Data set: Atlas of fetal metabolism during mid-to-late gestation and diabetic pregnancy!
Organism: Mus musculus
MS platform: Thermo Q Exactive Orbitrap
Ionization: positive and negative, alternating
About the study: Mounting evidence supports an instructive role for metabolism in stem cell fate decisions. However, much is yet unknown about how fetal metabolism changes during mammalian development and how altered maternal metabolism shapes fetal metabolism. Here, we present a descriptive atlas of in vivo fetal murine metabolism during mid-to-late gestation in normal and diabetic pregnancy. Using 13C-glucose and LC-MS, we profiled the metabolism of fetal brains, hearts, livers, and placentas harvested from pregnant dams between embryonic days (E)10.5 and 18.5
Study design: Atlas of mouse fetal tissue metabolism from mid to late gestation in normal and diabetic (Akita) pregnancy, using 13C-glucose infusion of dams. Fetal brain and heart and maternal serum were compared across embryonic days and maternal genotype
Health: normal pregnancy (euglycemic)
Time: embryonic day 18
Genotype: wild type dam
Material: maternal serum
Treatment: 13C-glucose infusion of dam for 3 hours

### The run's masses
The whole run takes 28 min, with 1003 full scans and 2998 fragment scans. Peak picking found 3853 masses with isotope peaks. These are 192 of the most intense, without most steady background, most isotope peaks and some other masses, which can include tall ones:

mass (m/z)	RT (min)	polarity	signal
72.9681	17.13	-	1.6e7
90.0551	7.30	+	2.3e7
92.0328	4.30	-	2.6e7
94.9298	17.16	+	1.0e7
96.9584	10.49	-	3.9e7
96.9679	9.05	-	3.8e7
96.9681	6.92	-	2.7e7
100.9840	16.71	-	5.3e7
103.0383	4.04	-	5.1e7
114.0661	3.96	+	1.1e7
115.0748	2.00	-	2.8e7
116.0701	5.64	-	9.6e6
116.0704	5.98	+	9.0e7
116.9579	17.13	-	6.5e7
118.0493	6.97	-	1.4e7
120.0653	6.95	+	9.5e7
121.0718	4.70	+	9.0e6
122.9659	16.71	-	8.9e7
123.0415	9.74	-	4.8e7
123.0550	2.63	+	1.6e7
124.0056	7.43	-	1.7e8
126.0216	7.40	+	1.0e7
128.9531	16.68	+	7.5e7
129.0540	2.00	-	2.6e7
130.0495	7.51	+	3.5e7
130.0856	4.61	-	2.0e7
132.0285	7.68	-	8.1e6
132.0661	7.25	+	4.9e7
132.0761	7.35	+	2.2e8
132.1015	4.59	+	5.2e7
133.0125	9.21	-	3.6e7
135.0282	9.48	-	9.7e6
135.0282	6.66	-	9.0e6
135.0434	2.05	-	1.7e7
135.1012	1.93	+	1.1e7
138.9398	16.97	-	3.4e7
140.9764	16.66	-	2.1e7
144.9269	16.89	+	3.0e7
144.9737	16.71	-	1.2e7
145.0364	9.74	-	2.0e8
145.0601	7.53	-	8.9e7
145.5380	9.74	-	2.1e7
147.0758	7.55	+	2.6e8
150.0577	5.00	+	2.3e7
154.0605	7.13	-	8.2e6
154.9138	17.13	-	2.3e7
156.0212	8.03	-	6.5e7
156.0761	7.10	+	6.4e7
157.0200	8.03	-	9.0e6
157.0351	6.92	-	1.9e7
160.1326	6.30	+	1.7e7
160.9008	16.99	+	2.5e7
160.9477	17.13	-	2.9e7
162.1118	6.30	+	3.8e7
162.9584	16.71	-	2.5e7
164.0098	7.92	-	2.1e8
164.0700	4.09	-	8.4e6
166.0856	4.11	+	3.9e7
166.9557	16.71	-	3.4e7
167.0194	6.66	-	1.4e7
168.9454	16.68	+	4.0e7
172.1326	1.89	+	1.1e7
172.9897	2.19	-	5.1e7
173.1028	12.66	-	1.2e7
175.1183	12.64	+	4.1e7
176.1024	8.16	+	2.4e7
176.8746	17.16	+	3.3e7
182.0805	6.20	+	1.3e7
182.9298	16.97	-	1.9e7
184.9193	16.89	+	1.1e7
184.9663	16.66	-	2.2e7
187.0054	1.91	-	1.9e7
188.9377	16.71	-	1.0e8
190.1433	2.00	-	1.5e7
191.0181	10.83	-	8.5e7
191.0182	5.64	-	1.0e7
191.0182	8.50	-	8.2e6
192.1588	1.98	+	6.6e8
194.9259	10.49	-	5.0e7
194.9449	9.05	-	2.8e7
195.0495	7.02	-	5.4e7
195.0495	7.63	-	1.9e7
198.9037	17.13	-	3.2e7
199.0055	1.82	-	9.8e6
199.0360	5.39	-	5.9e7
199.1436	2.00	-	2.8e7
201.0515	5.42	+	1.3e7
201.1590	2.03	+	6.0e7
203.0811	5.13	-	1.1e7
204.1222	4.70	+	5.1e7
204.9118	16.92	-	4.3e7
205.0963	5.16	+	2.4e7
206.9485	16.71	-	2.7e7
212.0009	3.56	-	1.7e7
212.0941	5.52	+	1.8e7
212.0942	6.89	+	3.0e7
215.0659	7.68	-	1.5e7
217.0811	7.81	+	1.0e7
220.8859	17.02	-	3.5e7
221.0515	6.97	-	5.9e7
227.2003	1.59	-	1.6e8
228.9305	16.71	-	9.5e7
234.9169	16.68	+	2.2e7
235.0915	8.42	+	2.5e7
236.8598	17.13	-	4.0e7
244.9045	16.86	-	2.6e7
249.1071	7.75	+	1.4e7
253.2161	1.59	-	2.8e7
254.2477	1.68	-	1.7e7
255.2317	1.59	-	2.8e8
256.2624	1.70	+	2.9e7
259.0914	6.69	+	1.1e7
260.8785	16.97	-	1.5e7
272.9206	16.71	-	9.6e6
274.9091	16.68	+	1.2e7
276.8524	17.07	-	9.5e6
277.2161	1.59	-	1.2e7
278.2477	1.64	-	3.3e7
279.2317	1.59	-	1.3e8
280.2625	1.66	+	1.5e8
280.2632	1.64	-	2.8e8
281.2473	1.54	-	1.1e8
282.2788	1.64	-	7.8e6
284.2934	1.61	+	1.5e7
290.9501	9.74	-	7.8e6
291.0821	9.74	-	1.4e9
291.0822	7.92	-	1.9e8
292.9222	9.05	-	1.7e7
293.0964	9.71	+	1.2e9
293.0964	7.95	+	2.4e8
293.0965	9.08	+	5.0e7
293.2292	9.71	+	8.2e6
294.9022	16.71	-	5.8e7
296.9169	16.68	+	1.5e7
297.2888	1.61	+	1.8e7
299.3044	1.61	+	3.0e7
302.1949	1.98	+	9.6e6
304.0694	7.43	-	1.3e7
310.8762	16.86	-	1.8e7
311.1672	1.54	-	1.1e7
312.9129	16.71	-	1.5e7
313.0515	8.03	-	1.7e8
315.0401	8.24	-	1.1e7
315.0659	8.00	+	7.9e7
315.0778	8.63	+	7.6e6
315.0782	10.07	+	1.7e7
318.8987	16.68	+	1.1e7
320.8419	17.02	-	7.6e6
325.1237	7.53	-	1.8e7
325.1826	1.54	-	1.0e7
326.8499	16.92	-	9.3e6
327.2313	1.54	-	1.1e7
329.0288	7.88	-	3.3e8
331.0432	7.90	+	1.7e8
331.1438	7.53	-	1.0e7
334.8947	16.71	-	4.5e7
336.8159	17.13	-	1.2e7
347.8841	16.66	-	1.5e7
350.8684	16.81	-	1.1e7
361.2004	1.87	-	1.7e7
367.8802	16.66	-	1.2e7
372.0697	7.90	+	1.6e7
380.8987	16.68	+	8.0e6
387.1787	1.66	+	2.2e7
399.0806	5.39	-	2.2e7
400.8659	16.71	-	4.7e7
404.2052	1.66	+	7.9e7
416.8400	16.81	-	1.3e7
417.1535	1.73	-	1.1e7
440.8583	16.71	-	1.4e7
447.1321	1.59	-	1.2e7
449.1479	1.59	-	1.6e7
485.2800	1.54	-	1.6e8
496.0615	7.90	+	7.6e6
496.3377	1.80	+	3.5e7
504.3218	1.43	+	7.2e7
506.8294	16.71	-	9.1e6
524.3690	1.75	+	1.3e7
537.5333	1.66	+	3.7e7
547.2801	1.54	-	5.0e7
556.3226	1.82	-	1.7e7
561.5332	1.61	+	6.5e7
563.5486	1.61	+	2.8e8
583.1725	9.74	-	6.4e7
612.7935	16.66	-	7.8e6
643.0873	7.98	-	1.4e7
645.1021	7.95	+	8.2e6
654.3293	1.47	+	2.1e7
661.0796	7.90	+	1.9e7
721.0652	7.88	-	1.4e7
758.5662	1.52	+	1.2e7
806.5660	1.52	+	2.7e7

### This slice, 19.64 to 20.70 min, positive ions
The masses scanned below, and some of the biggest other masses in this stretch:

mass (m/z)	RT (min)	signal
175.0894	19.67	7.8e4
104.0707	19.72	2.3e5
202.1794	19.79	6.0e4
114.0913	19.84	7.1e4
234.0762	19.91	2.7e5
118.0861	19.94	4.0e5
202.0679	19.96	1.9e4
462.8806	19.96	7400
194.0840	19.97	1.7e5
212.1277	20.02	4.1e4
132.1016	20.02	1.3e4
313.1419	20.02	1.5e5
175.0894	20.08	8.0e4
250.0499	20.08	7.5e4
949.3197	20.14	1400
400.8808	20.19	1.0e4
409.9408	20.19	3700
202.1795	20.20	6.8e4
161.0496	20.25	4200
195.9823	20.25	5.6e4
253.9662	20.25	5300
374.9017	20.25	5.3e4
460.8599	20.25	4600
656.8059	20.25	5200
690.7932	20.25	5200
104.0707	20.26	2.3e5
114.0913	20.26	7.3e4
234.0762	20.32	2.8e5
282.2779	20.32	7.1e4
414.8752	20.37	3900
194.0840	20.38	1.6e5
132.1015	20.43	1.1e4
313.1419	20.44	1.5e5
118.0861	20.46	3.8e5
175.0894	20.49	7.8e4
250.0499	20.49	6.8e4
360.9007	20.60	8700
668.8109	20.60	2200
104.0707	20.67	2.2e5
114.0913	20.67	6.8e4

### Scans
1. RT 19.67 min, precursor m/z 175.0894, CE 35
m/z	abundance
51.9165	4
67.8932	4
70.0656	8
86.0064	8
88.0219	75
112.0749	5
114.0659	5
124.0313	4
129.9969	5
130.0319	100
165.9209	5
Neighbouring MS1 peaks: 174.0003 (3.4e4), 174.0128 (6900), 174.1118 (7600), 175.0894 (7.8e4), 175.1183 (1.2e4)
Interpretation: Tentatively N,N-dimethylmorpholine-4-carbothioamide, CN(C)C(=S)N1CCOCC1 (C7H14N2OS, [M+H]+).
Candidates for C7H14N2OS [M+H]+, with the chance of each: N,N-dimethylmorpholine-4-carbothioamide, CN(C)C(=S)N1CCOCC1: 0.57 | not listed: 0.43
Peaks: 70.0656 = C4H8N+ | 86.0064 = C3H4NS+ (loss of C4H11NO) | 88.0219 = C3H6NS+ (loss of C4H9NO) | 112.0749 = C6H10NO+ (loss of CH5NS) | 130.0319 = C5H8NOS+ (loss of C2H7N)

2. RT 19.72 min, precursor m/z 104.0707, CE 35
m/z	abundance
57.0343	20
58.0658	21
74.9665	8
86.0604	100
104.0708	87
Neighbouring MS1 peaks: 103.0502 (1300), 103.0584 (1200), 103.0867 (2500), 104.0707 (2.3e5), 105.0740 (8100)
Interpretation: Tentatively 3-aminoisobutanoic acid, CC(CN)C(=O)O (C4H9NO2, [M+H]+).
Candidates for C4H9NO2 [M+H]+, with the chance of each: 3-aminoisobutanoic acid, CC(CN)C(=O)O: 0.62 | not listed: 0.38
Peaks: 57.0343 = C3H5O+ (loss of CH5NO) | 58.0658 = C3H8N+ (loss of CH2O2) | 86.0604 = C4H8NO+ (loss of H2O) | 104.0708 = C4H10NO2+ (precursor)

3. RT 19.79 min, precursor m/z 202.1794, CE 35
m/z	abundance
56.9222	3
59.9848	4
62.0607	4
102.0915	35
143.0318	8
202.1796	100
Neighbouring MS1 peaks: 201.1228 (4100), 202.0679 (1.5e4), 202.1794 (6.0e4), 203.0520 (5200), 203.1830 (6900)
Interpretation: Likely 4-Hydroxy-1-(2-hydroxyethyl)-2,2,6,6-tetramethylpiperidine, CC1(C)CC(O)CC(C)(C)N1CCO (C11H23NO2, [M+H]+).
Candidates for C11H23NO2 [M+H]+, with the chance of each: 4-Hydroxy-1-(2-hydroxyethyl)-2,2,6,6-tetramethylpiperidine, CC1(C)CC(O)CC(C)(C)N1CCO: 0.77 | not listed: 0.23
Peaks: 62.0607 = C2H8NO+ | 102.0915 = C5H12NO+ | 202.1796 = C11H24NO2+ (precursor)

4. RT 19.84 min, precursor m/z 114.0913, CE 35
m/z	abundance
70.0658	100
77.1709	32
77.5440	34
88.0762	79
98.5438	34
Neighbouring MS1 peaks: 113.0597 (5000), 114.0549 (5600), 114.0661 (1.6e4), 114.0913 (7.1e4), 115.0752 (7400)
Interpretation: C6H12NO+; most likely C6H11NO as [M+H]+. No structure assigned.
Candidates for C6H13NO2 [M+H-H2O]+, with the chance of each: 4-(2-Hydroxyethyl)morpholine, OCCN1CCOCC1: 0.16 | not listed: 0.84
Peaks: 70.0658 = C4H8N+ (loss of C2H4O) | 88.0762 = C4H10NO+ (loss of C2H2)

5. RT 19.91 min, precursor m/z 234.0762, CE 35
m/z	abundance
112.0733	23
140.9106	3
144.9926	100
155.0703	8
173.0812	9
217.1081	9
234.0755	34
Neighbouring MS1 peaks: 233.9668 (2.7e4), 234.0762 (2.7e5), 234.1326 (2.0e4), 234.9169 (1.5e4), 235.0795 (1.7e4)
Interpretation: Tentatively C[N+](C)(CCO)CCCS(=O)(=O)[O-] (C7H17NO4S, [M+Na]+). Likely class: Organic sulfonic acids and derivatives.
Candidates for C7H17NO4S [M+Na]+, with the chance of each: C[N+](C)(CCO)CCCS(=O)(=O)[O-]: 0.59 | not listed: 0.41
Peaks: 112.0733 = C4H11NNaO+ | 144.9926 = C3H6NaO3S+ (loss of C4H11NO) | 234.0755 = C7H17NNaO4S+ (precursor)

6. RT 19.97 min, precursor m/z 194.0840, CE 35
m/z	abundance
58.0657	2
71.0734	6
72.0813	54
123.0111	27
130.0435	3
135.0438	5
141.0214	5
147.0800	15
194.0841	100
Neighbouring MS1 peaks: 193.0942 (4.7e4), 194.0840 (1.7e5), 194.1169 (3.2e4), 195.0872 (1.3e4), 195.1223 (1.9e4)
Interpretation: Ion formula probably C7H16NO3S+.
Peaks: 72.0813 = C4H10N+ | 123.0111 = C3H7O3S+ (loss of C4H9N) | 194.0841 = C7H16NO3S+ (precursor)

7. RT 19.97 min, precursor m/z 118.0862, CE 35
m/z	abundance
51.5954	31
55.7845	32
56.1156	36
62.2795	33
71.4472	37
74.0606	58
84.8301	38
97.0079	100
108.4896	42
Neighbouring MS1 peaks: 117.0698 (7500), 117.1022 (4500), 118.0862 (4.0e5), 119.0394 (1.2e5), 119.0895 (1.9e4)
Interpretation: Composition C5H12NO2+; not identified further. A better scan would help confirm this. Some main peaks are unassigned, so the spectrum may be mixed.

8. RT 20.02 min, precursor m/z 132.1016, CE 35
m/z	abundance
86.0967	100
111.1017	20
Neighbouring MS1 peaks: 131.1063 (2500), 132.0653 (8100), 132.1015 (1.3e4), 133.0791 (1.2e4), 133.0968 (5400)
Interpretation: C6H14NO2+; most likely C6H13NO2 as [M+H]+. No structure assigned. Likely class: Carboxylic acids and derivatives. A better scan would help confirm this.
Candidates for C6H13NO2 [M+H]+, with the chance of each: Leucine, CC(C)CC(N)C(=O)O: 0.45 | Isoleucine, CCC(C)C(N)C(=O)O: 0.06 | not listed: 0.49
Peaks: 86.0967 = C5H12N+ (loss of CH2O2)

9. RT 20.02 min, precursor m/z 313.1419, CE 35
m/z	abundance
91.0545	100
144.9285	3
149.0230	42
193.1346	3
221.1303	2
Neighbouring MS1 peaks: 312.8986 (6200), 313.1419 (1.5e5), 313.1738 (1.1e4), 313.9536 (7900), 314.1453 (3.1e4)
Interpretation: [M+H]+ of C19H20O4; probably Benzyl butyl phthalate, CCCCOC(=O)c1ccccc1C(=O)OCc1ccccc1 or a near isomer. Likely class: Benzene and substituted derivatives.
Peaks: 91.0545 = C7H7+ | 149.0230 = C8H5O3+

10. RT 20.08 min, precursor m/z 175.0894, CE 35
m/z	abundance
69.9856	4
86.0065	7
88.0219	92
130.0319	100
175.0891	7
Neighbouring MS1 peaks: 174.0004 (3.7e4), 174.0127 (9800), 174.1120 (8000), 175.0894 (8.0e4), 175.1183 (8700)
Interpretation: Tentatively N,N-dimethylmorpholine-4-carbothioamide, CN(C)C(=S)N1CCOCC1 (C7H14N2OS, [M+H]+).
Candidates for C7H14N2OS [M+H]+, with the chance of each: N,N-dimethylmorpholine-4-carbothioamide, CN(C)C(=S)N1CCOCC1: 0.59 | not listed: 0.41
Peaks: 86.0065 = C3H4NS+ (loss of C4H11NO) | 88.0219 = C3H6NS+ (loss of C4H9NO) | 130.0319 = C5H8NOS+ (loss of C2H7N) | 175.0891 = C7H15N2OS+ (precursor)

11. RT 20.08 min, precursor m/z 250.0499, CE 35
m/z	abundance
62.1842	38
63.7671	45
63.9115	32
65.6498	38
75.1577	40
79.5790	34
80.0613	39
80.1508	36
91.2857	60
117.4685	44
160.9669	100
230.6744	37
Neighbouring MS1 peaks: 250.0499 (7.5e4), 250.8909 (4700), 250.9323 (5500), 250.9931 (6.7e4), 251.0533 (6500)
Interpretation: Composition C7H17KNO4S+; not identified further. This ion alone may not settle the call. Some main peaks are unassigned, so the spectrum may be mixed.

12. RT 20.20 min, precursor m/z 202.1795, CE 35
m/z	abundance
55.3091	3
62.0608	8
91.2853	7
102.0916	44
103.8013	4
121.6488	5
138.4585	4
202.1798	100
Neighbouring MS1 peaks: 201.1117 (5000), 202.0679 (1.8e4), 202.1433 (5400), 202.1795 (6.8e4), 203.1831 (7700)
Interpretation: [M+H]+ of C11H23NO2; probably 4-Hydroxy-1-(2-hydroxyethyl)-2,2,6,6-tetramethylpiperidine, CC1(C)CC(O)CC(C)(C)N1CCO or a near isomer.
Candidates for C11H23NO2 [M+H]+, with the chance of each: 4-Hydroxy-1-(2-hydroxyethyl)-2,2,6,6-tetramethylpiperidine, CC1(C)CC(O)CC(C)(C)N1CCO: 0.35 | not listed: 0.65
Peaks: 62.0608 = C2H8NO+ | 102.0916 = C5H12NO+ | 202.1798 = C11H24NO2+ (precursor)

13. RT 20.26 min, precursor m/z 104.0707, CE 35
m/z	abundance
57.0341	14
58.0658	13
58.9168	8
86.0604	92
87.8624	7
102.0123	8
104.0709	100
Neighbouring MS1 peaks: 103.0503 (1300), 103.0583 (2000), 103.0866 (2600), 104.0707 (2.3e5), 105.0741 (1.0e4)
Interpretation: Tentatively 3-aminoisobutanoic acid, CC(CN)C(=O)O (C4H9NO2, [M+H]+).
Candidates for C4H9NO2 [M+H]+, with the chance of each: 3-aminoisobutanoic acid, CC(CN)C(=O)O: 0.62 | not listed: 0.38
Peaks: 57.0341 = C3H5O+ (loss of CH5NO) | 58.0658 = C3H8N+ (loss of CH2O2) | 86.0604 = C4H8NO+ (loss of H2O) | 104.0709 = C4H10NO2+ (precursor)

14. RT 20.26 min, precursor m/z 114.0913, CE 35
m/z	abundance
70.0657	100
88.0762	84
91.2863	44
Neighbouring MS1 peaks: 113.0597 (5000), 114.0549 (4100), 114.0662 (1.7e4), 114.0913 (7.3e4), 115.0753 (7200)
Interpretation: C6H12NO+; most likely C6H11NO as [M+H]+. No structure assigned.
Candidates for C6H13NO2 [M+H-H2O]+, with the chance of each: 4-(2-Hydroxyethyl)morpholine, OCCN1CCOCC1: 0.16 | not listed: 0.84
Peaks: 70.0657 = C4H8N+ (loss of C2H4O) | 88.0762 = C4H10NO+ (loss of C2H2)

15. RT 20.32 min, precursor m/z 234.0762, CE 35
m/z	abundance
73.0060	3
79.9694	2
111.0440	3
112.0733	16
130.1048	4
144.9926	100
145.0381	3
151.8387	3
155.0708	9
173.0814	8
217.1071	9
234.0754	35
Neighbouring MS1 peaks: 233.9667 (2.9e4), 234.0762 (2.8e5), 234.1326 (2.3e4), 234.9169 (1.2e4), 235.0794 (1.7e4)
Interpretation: Tentatively C[N+](C)(CCO)CCCS(=O)(=O)[O-] (C7H17NO4S, [M+Na]+).
Candidates for C7H17NO4S [M+Na]+, with the chance of each: C[N+](C)(CCO)CCCS(=O)(=O)[O-]: 0.59 | not listed: 0.41
Peaks: 112.0733 = C4H11NNaO+ | 144.9926 = C3H6NaO3S+ (loss of C4H11NO) | 234.0754 = C7H17NNaO4S+ (precursor)

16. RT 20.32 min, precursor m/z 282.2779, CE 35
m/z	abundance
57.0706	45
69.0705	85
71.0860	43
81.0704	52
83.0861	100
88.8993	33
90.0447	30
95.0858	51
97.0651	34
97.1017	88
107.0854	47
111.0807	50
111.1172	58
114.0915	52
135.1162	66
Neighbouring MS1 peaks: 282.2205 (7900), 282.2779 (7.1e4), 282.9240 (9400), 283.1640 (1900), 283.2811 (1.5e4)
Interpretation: C18H36NO+; most likely C18H35NO as [M+H]+. No structure assigned. Likely class: Fatty Acyls.
Peaks: 57.0706 = C4H9+ | 69.0705 = C5H9+ | 71.0860 = C5H11+ | 81.0704 = C6H9+ | 83.0861 = C6H11+ | 95.0858 = C7H11+ | 97.0651 = C6H9O+ | 97.1017 = C7H13+ | 107.0854 = C8H11+ | 111.0807 = C7H11O+ | 111.1172 = C8H15+ | 114.0915 = C6H12NO+ | 135.1162 = C10H15+

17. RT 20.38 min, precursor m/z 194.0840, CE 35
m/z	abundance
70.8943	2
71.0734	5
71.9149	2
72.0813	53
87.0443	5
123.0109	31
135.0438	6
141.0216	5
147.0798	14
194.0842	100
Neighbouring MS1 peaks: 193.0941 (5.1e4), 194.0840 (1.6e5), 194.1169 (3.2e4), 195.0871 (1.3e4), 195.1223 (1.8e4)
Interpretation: Ion formula probably C7H16NO3S+.
Peaks: 72.0813 = C4H10N+ | 87.0443 = C4H7O2+ | 123.0109 = C3H7O3S+ (loss of C4H9N) | 194.0842 = C7H16NO3S+ (precursor)

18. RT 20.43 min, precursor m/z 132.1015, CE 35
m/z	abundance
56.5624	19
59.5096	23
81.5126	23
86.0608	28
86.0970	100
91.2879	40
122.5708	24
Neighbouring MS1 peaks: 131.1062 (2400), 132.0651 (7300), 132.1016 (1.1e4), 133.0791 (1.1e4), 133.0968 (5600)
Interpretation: C6H14NO2+; most likely C6H13NO2 as [M+H]+. No structure assigned.

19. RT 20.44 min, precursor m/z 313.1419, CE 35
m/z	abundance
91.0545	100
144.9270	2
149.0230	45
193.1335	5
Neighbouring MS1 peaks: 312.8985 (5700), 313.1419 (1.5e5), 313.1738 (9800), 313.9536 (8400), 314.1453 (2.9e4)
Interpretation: [M+H]+ of C19H20O4; probably Benzyl butyl phthalate, CCCCOC(=O)c1ccccc1C(=O)OCc1ccccc1 or a near isomer. Likely class: Benzene and substituted derivatives.
Peaks: 91.0545 = C7H7+ | 149.0230 = C8H5O3+

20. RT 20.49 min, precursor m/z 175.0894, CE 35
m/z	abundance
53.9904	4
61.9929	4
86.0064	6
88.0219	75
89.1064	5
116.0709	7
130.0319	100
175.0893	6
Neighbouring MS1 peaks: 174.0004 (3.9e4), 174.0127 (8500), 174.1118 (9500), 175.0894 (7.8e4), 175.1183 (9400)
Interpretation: Tentatively N,N-dimethylmorpholine-4-carbothioamide, CN(C)C(=S)N1CCOCC1 (C7H14N2OS, [M+H]+).
Candidates for C7H14N2OS [M+H]+, with the chance of each: N,N-dimethylmorpholine-4-carbothioamide, CN(C)C(=S)N1CCOCC1: 0.58 | not listed: 0.42
Peaks: 86.0064 = C3H4NS+ (loss of C4H11NO) | 88.0219 = C3H6NS+ (loss of C4H9NO) | 89.1064 = C4H13N2+ (loss of C3H2OS) | 130.0319 = C5H8NOS+ (loss of C2H7N) | 175.0893 = C7H15N2OS+ (precursor)

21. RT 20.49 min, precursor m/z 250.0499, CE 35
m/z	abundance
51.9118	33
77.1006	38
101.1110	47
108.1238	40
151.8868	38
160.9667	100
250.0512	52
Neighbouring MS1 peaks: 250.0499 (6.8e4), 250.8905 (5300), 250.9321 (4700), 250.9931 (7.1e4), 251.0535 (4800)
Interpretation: Composition C7H17KNO4S+; not identified further. This ion alone may not settle the call. Some main peaks are unassigned, so the spectrum may be mixed.

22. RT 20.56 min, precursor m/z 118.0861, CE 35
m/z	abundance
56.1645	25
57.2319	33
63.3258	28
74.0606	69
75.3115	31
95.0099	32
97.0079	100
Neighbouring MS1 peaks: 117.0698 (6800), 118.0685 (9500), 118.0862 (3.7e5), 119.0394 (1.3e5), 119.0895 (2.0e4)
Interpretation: Composition C5H12NO2+; not identified further. A better scan would help confirm this. Some main peaks are unassigned, so the spectrum may be mixed.

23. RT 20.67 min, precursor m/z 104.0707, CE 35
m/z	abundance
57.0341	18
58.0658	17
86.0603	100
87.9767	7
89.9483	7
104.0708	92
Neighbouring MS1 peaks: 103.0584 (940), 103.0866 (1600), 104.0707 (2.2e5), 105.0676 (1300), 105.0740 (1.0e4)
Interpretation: Tentatively 3-aminoisobutanoic acid, CC(CN)C(=O)O (C4H9NO2, [M+H]+).
Candidates for C4H9NO2 [M+H]+, with the chance of each: 3-aminoisobutanoic acid, CC(CN)C(=O)O: 0.62 | not listed: 0.38
Peaks: 57.0341 = C3H5O+ (loss of CH5NO) | 58.0658 = C3H8N+ (loss of CH2O2) | 86.0603 = C4H8NO+ (loss of H2O) | 104.0708 = C4H10NO2+ (precursor)

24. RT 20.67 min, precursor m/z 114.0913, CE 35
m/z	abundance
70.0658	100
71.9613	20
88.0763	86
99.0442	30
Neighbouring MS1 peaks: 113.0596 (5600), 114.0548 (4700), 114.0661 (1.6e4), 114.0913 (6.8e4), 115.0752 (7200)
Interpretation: Composition C6H12NO+; not identified further.
Candidates for C6H13NO2 [M+H-H2O]+, with the chance of each: 4-(2-Hydroxyethyl)morpholine, OCCN1CCOCC1: 0.26 | not listed: 0.74
Peaks: 70.0658 = C4H8N+ (loss of C2H4O) | 88.0763 = C4H10NO+ (loss of C2H2)

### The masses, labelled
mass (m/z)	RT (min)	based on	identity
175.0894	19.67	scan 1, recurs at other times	tentatively N,N-dimethylmorpholine-4-carbothioamide, C7H14N2OS [M+H]+ (perhaps background, or a peak's tail)
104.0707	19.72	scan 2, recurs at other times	tentatively 3-aminoisobutanoic acid, C4H9NO2 [M+H]+ (perhaps background, or a peak's tail)
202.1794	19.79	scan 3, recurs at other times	likely 4-Hydroxy-1-(2-hydroxyethyl)-2,2,6,6-tetramethylpiperidine, C11H23NO2 [M+H]+, usually a lab contaminant (perhaps background, or a peak's tail)
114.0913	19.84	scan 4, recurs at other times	probably C6H11NO [M+H]+ (perhaps background, or a peak's tail)
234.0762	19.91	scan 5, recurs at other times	tentatively C[N+](C)(CCO)CCCS(=O)(=O)[O-], C7H17NO4S [M+Na]+, usually a lab contaminant (perhaps background, or a peak's tail)
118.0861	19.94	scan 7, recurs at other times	probably C5H12NO2+ (the spectrum may be mixed) (perhaps background, or a peak's tail)
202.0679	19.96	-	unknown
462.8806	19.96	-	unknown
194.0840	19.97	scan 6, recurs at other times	tentatively C7H16NO3S+ (perhaps background, or a peak's tail)
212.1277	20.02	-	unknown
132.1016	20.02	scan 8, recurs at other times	probably C6H13NO2 [M+H]+ (perhaps background, or a peak's tail)
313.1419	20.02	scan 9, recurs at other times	likely Benzyl butyl phthalate or an isomer, C19H20O4 [M+H]+, usually a lab contaminant (perhaps background, or a peak's tail)
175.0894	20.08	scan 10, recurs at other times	tentatively N,N-dimethylmorpholine-4-carbothioamide, C7H14N2OS [M+H]+ (perhaps background, or a peak's tail)
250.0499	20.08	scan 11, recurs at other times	probably C7H17KNO4S+ (the spectrum may be mixed) (perhaps background, or a peak's tail)
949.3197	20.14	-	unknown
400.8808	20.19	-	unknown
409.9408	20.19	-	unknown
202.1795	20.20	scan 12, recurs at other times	likely 4-Hydroxy-1-(2-hydroxyethyl)-2,2,6,6-tetramethylpiperidine or an isomer, C11H23NO2 [M+H]+, usually a lab contaminant (perhaps background, or a peak's tail)
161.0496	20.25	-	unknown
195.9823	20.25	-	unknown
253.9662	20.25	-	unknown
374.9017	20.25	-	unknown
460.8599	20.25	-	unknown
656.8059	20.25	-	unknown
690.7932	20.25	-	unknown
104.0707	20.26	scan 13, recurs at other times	tentatively 3-aminoisobutanoic acid, C4H9NO2 [M+H]+ (perhaps background, or a peak's tail)
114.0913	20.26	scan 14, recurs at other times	probably C6H11NO [M+H]+ (perhaps background, or a peak's tail)
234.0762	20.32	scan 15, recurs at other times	tentatively C[N+](C)(CCO)CCCS(=O)(=O)[O-], C7H17NO4S [M+Na]+, usually a lab contaminant (perhaps background, or a peak's tail)
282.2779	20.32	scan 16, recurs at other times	probably C18H35NO [M+H]+ (perhaps background, or a peak's tail)
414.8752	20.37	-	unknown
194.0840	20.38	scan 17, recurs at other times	tentatively C7H16NO3S+ (perhaps background, or a peak's tail)
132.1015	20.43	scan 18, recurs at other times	probably C6H13NO2 [M+H]+ (perhaps background, or a peak's tail)
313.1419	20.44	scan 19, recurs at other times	likely Benzyl butyl phthalate or an isomer, C19H20O4 [M+H]+, usually a lab contaminant (perhaps background, or a peak's tail)
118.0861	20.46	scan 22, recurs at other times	probably C5H12NO2+ (the spectrum may be mixed) (perhaps background, or a peak's tail)
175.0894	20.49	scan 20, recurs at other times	tentatively N,N-dimethylmorpholine-4-carbothioamide, C7H14N2OS [M+H]+ (perhaps background, or a peak's tail)
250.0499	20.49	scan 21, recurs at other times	probably C7H17KNO4S+ (the spectrum may be mixed) (perhaps background, or a peak's tail)
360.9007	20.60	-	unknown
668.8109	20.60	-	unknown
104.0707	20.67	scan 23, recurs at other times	tentatively 3-aminoisobutanoic acid, C4H9NO2 [M+H]+ (perhaps background, or a peak's tail)
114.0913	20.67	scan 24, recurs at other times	C6H12NO+ (perhaps background, or a peak's tail)